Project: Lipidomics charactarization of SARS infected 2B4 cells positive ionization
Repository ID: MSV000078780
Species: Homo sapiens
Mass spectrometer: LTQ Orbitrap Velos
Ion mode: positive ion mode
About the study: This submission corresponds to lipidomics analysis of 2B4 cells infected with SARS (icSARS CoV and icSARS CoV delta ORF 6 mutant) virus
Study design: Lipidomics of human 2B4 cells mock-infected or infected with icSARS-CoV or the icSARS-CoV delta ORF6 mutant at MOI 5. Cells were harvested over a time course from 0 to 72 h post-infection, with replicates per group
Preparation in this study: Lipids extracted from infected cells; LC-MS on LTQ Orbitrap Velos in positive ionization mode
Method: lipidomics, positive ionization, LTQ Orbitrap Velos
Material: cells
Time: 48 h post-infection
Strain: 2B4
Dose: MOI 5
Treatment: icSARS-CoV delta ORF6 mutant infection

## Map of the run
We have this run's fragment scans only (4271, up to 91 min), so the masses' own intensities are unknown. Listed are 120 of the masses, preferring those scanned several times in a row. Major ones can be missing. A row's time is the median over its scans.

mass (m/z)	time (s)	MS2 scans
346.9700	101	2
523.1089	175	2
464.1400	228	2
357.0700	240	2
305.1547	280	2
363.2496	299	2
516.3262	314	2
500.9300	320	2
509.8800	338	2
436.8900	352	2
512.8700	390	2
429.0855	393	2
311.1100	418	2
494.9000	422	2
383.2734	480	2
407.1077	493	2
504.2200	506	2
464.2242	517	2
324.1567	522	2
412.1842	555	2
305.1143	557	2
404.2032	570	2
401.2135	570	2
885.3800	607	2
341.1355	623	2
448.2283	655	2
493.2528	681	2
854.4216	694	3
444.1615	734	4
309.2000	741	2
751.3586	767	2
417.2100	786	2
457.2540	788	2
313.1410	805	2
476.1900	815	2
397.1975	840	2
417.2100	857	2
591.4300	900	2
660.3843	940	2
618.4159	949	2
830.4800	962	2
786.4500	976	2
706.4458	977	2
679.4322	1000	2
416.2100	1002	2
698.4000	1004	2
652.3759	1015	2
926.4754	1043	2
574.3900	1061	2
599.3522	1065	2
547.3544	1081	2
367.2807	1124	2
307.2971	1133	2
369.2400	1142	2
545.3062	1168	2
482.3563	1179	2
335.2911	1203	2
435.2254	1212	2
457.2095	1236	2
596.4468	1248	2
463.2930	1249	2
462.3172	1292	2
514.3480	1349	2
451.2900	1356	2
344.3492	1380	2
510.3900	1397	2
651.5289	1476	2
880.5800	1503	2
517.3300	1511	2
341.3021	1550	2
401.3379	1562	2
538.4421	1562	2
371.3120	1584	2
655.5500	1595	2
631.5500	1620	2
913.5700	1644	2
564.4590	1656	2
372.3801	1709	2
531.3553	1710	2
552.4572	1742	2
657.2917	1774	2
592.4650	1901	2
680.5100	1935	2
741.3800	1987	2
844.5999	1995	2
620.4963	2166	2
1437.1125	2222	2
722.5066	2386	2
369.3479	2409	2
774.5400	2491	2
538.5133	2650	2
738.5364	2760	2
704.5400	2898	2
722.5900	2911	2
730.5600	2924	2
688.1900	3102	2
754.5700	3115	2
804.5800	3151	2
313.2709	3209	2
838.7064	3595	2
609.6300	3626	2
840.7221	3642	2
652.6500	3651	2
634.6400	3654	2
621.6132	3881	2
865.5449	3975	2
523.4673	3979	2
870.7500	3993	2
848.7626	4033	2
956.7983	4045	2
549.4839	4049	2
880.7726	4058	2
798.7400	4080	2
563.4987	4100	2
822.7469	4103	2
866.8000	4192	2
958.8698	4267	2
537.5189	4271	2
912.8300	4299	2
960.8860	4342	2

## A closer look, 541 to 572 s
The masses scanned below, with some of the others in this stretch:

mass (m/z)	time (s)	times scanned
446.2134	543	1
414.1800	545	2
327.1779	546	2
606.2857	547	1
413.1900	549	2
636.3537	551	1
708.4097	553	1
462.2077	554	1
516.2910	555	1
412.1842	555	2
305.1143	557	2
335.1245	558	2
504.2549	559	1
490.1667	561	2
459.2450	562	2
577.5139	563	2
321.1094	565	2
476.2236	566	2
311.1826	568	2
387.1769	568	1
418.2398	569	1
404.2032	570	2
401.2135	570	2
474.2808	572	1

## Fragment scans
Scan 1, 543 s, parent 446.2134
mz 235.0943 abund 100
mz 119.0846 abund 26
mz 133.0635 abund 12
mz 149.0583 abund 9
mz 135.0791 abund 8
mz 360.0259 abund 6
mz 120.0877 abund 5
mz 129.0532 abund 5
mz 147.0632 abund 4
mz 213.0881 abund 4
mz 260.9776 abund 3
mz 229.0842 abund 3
C24H32NO7+; most likely C24H28O7 as [M+NH4]+. No structure assigned.
Peak formulas, by exact mass:
  119.0846: C9H11+
  129.0532: C6H9O3+
  133.0635: C9H9O+
  135.0791: C9H11O+
  149.0583: C9H9O2+
  235.0943: C13H15O4+

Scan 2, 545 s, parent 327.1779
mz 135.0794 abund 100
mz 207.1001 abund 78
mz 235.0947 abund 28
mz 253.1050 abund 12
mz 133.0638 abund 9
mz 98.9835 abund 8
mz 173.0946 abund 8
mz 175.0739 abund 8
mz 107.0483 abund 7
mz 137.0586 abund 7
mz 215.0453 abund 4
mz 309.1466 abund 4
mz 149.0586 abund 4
C17H27O6+; most likely C17H26O6 as [M+H]+. No structure assigned. A better scan would help confirm this.
Peak formulas, by exact mass:
  107.0483: C7H7O+
  133.0638: C9H9O+ (C8H18O5 lost)
  135.0794: C9H11O+ (C8H16O5 lost)
  137.0586: C8H9O2+ (C9H18O4 lost)
  173.0946: C12H13O+
  175.0739: C11H11O2+
  207.1001: C12H15O3+ (C5H12O3 lost)
  253.1050: C13H17O5+ (C4H10O lost)

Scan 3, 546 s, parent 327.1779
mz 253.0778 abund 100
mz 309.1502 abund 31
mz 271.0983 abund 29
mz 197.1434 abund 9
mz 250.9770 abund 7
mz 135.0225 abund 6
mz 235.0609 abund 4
Tentative composition C17H27O6+. A better scan would help confirm this. Much of the strong signal is not assigned to this ion.

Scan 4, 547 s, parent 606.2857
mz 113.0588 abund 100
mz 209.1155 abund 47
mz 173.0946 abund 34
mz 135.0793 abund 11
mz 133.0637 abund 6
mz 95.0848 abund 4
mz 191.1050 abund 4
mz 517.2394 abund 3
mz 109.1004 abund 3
C31H44NO11+; most likely C31H40O11 as [M+NH4]+. No structure assigned. Likely class: Benzene and substituted derivatives.
Peak formulas, by exact mass:
  95.0848: C7H11+
  113.0588: C6H9O2+
  133.0637: C9H9O+
  135.0793: C9H11O+
  173.0946: C12H13O+
  209.1155: C12H17O3+

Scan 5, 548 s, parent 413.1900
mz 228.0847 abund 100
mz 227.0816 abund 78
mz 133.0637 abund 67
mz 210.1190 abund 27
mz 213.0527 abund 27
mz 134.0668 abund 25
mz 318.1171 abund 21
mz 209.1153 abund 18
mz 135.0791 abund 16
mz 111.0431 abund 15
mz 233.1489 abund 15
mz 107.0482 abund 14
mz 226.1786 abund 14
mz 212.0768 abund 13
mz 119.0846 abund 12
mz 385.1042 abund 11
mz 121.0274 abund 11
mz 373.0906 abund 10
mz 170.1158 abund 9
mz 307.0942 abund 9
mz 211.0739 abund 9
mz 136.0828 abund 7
Tentative composition C22H30NaO6+.
Peak formulas, by exact mass:
  107.0482: C7H7O+
  111.0431: C6H7O2+
  119.0846: C9H11+
  121.0274: C7H5O2+
  133.0637: C9H9O+
  135.0791: C9H11O+
  209.1153: C12H17O3+
  211.0739: C14H11O2+
  213.0527: C13H9O3+
  233.1489: C13H22NaO2+ (C9H8O4 lost)

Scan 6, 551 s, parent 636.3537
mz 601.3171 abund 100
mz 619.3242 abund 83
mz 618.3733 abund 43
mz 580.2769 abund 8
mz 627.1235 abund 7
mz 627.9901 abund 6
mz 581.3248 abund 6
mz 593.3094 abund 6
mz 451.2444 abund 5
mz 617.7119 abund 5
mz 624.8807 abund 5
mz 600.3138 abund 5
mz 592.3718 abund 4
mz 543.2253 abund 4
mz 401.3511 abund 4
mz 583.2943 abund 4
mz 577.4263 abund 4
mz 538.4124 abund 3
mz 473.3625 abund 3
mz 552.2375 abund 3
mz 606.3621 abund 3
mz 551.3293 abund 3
Tentative composition C30H54NO13+. A better scan would help confirm this.

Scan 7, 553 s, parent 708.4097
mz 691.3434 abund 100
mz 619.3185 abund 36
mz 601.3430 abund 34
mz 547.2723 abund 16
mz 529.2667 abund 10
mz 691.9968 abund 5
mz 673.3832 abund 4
The ion is C34H62NO14+. A better scan would help confirm this. Much of the strong signal is not assigned to this ion.

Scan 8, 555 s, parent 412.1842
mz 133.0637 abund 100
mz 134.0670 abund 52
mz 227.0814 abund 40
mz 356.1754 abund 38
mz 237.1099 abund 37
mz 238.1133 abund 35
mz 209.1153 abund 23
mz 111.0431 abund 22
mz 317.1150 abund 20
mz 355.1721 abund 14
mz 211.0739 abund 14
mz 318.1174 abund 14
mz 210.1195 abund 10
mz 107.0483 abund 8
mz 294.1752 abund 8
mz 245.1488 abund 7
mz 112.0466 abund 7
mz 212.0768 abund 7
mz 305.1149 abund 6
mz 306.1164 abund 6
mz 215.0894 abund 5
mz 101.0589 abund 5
Fragments with one fitting formula: 111.0431 C6H7O2+, 107.0483 C7H7O+, 101.0589 C5H9O2+.

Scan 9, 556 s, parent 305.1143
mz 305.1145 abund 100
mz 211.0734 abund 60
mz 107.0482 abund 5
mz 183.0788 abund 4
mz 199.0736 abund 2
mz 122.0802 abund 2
C20H17O3+; most likely C20H16O3 as [M+H]+. No structure assigned.
Structure candidates for C20H16O3 [M+H]+, most likely first:
  4-[2,2-bis(4-hydroxyphenyl)ethenyl]phenol, Oc1ccc(C=C(c2ccc(O)cc2)c2ccc(O)cc2)cc1 (0.19)
  Cc1cc(C(=C2C=CC(=O)C=C2)c2ccc(O)cc2)ccc1O (0.14)
  other (0.67)
Peak formulas, by exact mass:
  107.0482: C7H7O+ (C13H10O2 lost)
  183.0788: C13H11O+ (C7H6O2 lost)
  199.0736: C13H11O2+ (C7H6O lost)
  211.0734: C14H11O2+ (C6H6O lost)
  305.1145: precursor

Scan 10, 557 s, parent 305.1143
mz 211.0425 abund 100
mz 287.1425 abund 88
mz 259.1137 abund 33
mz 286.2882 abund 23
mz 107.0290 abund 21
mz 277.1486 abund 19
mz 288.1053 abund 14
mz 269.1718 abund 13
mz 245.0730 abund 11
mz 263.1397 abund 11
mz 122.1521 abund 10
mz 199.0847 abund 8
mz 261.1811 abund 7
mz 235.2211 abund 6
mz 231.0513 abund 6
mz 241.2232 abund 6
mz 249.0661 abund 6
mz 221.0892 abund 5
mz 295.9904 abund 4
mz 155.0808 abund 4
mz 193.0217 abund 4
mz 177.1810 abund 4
The ion is C20H17O3+. A better scan would help confirm this.

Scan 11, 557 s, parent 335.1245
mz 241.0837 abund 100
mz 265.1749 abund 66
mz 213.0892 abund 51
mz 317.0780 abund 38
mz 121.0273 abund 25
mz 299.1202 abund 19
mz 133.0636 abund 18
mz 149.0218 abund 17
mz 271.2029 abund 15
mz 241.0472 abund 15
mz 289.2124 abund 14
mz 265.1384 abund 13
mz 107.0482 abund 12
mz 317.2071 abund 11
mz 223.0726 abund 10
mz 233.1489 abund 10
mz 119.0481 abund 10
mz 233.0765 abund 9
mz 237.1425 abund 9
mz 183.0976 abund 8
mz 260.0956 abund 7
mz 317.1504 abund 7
Tentative composition C21H19O4+.
Peak formulas, by exact mass:
  107.0482: C7H7O+
  119.0481: C8H7O+
  121.0273: C7H5O2+
  133.0636: C9H9O+
  149.0218: C8H5O3+ (C13H14O lost)
  213.0892: C14H13O2+ (C7H6O2 lost)
  223.0726: C15H11O2+ (C6H8O2 lost)
  241.0472: C14H9O4+ (C7H10 lost)
  241.0837: C15H13O3+ (C6H6O lost)

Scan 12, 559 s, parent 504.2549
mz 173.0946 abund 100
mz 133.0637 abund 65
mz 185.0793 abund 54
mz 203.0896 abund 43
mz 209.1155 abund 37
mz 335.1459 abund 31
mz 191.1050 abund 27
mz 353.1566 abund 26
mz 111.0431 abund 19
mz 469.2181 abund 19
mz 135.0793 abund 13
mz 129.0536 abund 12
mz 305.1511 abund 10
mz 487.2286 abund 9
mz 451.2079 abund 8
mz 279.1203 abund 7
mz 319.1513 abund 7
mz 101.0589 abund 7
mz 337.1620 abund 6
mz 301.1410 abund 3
C27H38NO8+; most likely C27H34O8 as [M+NH4]+. No structure assigned.
Structure candidates for C27H34O8 [M+NH4]+, most likely first:
  CC(C)(c1ccc(OCC(O)COC(=O)CCCCC(=O)O)cc1)c1ccc(OCC2CO2)cc1 (in silico) (0.18)
  other (0.82)
Peak formulas, by exact mass:
  101.0589: C5H9O2+
  111.0431: C6H7O2+
  129.0536: C6H9O3+
  133.0637: C9H9O+
  135.0793: C9H11O+
  173.0946: C12H13O+
  185.0793: C9H13O4+
  191.1050: C12H15O2+
  203.0896: C9H15O5+
  209.1155: C12H17O3+
  279.1203: C15H19O5+
  319.1513: C18H23O5+ (C9H15NO3 lost)
  335.1459: C18H23O6+ (C9H15NO2 lost)
  337.1620: C18H25O6+ (C9H13NO2 lost)
  353.1566: C18H25O7+ (C9H13NO lost)
  451.2079: C27H31O6+ (2 H2O + NH3 lost)
  469.2181: C27H33O7+ (H2O + NH3 lost)
  487.2286: C27H35O8+ (NH3 lost)

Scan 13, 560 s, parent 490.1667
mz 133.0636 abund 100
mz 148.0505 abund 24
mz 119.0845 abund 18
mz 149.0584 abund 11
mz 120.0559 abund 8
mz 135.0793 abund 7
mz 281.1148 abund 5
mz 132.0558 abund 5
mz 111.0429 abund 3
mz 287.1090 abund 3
Formula only (level 4): C24H24O10, [M+NH4]+.
Peak formulas, by exact mass:
  119.0845: C9H11+
  133.0636: C9H9O+
  135.0793: C9H11O+
  148.0505: C9H8O2+•
  149.0584: C9H9O2+
  281.1148: C18H17O3+

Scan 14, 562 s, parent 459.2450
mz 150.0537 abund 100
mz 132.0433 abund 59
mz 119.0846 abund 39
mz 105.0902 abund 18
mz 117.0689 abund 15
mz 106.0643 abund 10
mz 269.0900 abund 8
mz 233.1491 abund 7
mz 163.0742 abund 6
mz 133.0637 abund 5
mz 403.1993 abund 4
C25H35N2O6+; most likely C25H34N2O6 as [M+H]+. No structure assigned.
Structure candidates for C25H34N2O6 [M+H]+, most likely first:
  CC(C)(CO)COC(=O)Nc1ccc(Cc2ccc(NC(=O)OCC(C)(C)CO)cc2)cc1 (in silico) (0.09)
  O=C(Nc1ccc(Cc2ccc(NC(=O)OCCCCCO)cc2)cc1)OCCCCCO (in silico) (0.03)
  other (0.88)
Peak formulas, by exact mass:
  105.0902: C5H13O2+
  106.0643: C7H8N+
  117.0689: C9H9+
  119.0846: C9H11+
  132.0433: C8H6NO+
  133.0637: C9H9O+
  150.0537: C8H8NO2+
  163.0742: C10H11O2+
  269.0900: C15H13N2O3+ (C10H22O3 lost)

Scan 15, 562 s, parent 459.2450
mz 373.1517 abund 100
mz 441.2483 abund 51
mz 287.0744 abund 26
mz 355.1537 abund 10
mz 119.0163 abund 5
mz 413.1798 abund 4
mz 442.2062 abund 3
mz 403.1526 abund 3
The ion is C25H35N2O6+. A better scan would help confirm this.

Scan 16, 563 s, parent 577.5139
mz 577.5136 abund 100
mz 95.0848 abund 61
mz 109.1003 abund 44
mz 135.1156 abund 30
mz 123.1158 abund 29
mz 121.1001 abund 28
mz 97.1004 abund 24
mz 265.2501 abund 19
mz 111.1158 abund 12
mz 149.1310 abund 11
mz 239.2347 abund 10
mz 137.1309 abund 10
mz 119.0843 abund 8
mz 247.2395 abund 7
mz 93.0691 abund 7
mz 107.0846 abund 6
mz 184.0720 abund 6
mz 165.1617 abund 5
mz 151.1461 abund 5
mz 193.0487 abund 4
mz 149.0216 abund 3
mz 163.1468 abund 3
The ion is C37H69O4+.
Peak formulas, by exact mass:
  93.0691: C7H9+
  95.0848: C7H11+
  97.1004: C7H13+
  107.0846: C8H11+
  109.1003: C8H13+
  111.1158: C8H15+
  119.0843: C9H11+
  121.1001: C9H13+
  123.1158: C9H15+
  135.1156: C10H15+
  137.1309: C10H17+
  149.1310: C11H17+
  151.1461: C11H19+
  163.1468: C12H19+
  165.1617: C12H21+
  239.2347: C16H31O+
  247.2395: C18H31+
  265.2501: C18H33O+
  577.5136: precursor

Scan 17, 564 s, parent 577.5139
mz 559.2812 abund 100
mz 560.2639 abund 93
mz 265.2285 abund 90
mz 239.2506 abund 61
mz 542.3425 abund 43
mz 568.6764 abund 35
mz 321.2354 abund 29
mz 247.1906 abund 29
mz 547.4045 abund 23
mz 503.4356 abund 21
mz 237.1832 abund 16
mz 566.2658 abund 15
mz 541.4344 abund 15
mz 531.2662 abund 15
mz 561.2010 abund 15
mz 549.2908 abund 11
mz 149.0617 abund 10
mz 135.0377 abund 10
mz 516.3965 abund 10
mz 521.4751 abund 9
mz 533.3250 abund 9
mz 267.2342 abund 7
The ion is C37H69O4+. A better scan would help confirm this.

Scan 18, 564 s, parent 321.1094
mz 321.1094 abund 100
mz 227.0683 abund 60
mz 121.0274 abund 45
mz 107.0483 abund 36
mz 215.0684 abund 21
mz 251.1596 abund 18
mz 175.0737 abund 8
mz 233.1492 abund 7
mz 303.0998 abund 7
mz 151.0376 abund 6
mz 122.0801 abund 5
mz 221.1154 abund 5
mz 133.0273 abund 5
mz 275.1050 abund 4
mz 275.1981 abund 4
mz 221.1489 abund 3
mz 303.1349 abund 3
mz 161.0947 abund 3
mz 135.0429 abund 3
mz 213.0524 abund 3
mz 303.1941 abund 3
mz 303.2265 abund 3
The ion is C20H17O4+.
Peak formulas, by exact mass:
  107.0483: C7H7O+
  121.0274: C7H5O2+
  133.0273: C8H5O2+ (C12H12O2 lost)
  135.0429: C8H7O2+ (C12H10O2 lost)
  151.0376: C8H7O3+ (C12H10O lost)
  175.0737: C11H11O2+ (C9H6O2 lost)
  213.0524: C13H9O3+ (C7H8O lost)
  215.0684: C13H11O3+ (C7H6O lost)
  227.0683: C14H11O3+ (C6H6O lost)
  275.1050: C19H15O2+ (CH2O2 lost)
  303.0998: C20H15O3+ (H2O lost)
  321.1094: precursor

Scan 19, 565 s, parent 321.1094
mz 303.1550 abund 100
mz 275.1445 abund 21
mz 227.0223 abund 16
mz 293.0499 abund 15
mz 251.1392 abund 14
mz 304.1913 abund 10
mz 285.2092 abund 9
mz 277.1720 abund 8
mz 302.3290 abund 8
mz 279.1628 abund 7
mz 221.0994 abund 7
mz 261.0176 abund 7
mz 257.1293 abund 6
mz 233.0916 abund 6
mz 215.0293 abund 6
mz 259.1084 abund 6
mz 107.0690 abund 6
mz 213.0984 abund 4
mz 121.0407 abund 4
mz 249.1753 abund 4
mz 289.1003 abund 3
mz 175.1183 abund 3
The ion is C20H17O4+. A better scan would help confirm this. Much of the strong signal is not assigned to this ion.

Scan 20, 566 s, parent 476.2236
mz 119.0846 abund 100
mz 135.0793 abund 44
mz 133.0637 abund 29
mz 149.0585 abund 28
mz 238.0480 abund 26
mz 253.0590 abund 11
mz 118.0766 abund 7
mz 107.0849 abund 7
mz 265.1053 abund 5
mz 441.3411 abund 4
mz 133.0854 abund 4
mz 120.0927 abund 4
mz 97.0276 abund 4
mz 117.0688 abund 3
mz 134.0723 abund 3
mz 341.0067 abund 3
Candidate ion formulas, none certain: C25H34NO8+, score 0.81. Under C25H34NO8+: assigned ions: 265.1053 C14H17O5+, 238.0480 C14H8NO3+, 149.0585 C9H9O2+, 135.0793 C9H11O+, 133.0854 C6H13O3+, 133.0637 C9H9O+, 119.0846 C9H11+, 107.0849 C8H11+.

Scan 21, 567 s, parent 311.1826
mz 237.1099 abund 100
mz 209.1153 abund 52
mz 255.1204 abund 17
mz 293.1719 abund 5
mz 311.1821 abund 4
C17H27O5+; most likely C17H26O5 as [M+H]+. No structure assigned.
Peak formulas, by exact mass:
  209.1153: C12H17O3+ (C5H10O2 lost)
  237.1099: C13H17O4+ (C4H10O lost)
  255.1204: C13H19O5+ (C4H8 lost)
  293.1719: C17H25O4+ (H2O lost)
  311.1821: precursor

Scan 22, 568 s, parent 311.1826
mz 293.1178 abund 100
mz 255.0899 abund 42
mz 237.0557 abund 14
Tentative composition C17H27O5+. A better scan would help confirm this. Much of the strong signal is not assigned to this ion.

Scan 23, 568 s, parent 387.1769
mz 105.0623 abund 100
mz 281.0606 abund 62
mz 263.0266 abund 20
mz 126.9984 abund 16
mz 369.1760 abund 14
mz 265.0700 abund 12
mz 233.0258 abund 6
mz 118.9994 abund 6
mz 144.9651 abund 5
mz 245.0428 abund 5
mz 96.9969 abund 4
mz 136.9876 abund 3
Tentative composition C22H27O6+. A better scan would help confirm this. Much of the strong signal is not assigned to this ion.

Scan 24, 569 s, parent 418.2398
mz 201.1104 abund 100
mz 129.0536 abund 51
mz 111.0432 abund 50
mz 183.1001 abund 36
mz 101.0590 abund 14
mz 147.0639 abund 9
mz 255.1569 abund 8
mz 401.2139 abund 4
The ion is C20H36NO8+.
Peak formulas, by exact mass:
  101.0590: C5H9O2+
  111.0432: C6H7O2+
  129.0536: C6H9O3+
  147.0639: C6H11O4+
  183.1001: C10H15O3+
  201.1104: C10H17O4+
  255.1569: C14H23O4+ (C6H13NO4 lost)

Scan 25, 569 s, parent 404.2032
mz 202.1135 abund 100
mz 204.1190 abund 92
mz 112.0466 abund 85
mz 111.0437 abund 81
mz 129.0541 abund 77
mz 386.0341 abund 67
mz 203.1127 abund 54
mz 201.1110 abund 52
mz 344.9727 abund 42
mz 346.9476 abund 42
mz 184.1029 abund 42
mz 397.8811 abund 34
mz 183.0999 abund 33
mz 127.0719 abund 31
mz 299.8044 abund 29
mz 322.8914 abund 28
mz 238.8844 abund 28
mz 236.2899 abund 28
Tentative composition C22H30NO6+. A better scan would help confirm this.

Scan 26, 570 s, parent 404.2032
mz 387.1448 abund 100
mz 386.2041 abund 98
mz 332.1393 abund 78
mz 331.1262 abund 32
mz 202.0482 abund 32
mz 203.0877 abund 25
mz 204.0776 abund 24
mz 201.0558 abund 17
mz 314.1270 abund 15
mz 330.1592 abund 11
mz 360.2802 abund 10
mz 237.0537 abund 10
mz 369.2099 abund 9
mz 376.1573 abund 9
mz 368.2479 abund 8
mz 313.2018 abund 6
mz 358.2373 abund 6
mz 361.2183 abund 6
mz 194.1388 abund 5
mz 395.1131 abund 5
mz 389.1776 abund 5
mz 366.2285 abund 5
Tentative composition C22H30NO6+. A better scan would help confirm this. Much of the strong signal is not assigned to this ion.

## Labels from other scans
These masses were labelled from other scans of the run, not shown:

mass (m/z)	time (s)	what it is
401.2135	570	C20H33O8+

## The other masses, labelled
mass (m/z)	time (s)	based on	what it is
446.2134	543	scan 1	probably C24H28O7 [M+NH4]+
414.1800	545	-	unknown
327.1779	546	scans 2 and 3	probably C17H26O6 [M+H]+
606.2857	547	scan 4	probably C31H40O11 [M+NH4]+
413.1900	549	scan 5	tentatively C22H30NaO6+
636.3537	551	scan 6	tentatively C30H54NO13+
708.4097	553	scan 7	probably C34H62NO14+ (the spectrum may be mixed)
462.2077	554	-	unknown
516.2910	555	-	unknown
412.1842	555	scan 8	unknown
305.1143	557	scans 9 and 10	probably C20H16O3 [M+H]+
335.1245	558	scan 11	tentatively C21H19O4+
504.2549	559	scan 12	probably C27H34O8 [M+NH4]+
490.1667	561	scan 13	probably C24H24O10 [M+NH4]+
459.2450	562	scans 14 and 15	probably C25H34N2O6 [M+H]+
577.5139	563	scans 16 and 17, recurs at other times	C37H69O4+ (perhaps background, or a peak's tail)
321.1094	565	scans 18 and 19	C20H17O4+
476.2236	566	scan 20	unknown
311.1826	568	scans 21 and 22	probably C17H26O5 [M+H]+
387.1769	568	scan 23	tentatively C22H27O6+ (the spectrum may be mixed)
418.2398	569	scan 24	C20H36NO8+
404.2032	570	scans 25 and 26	tentatively C22H30NO6+
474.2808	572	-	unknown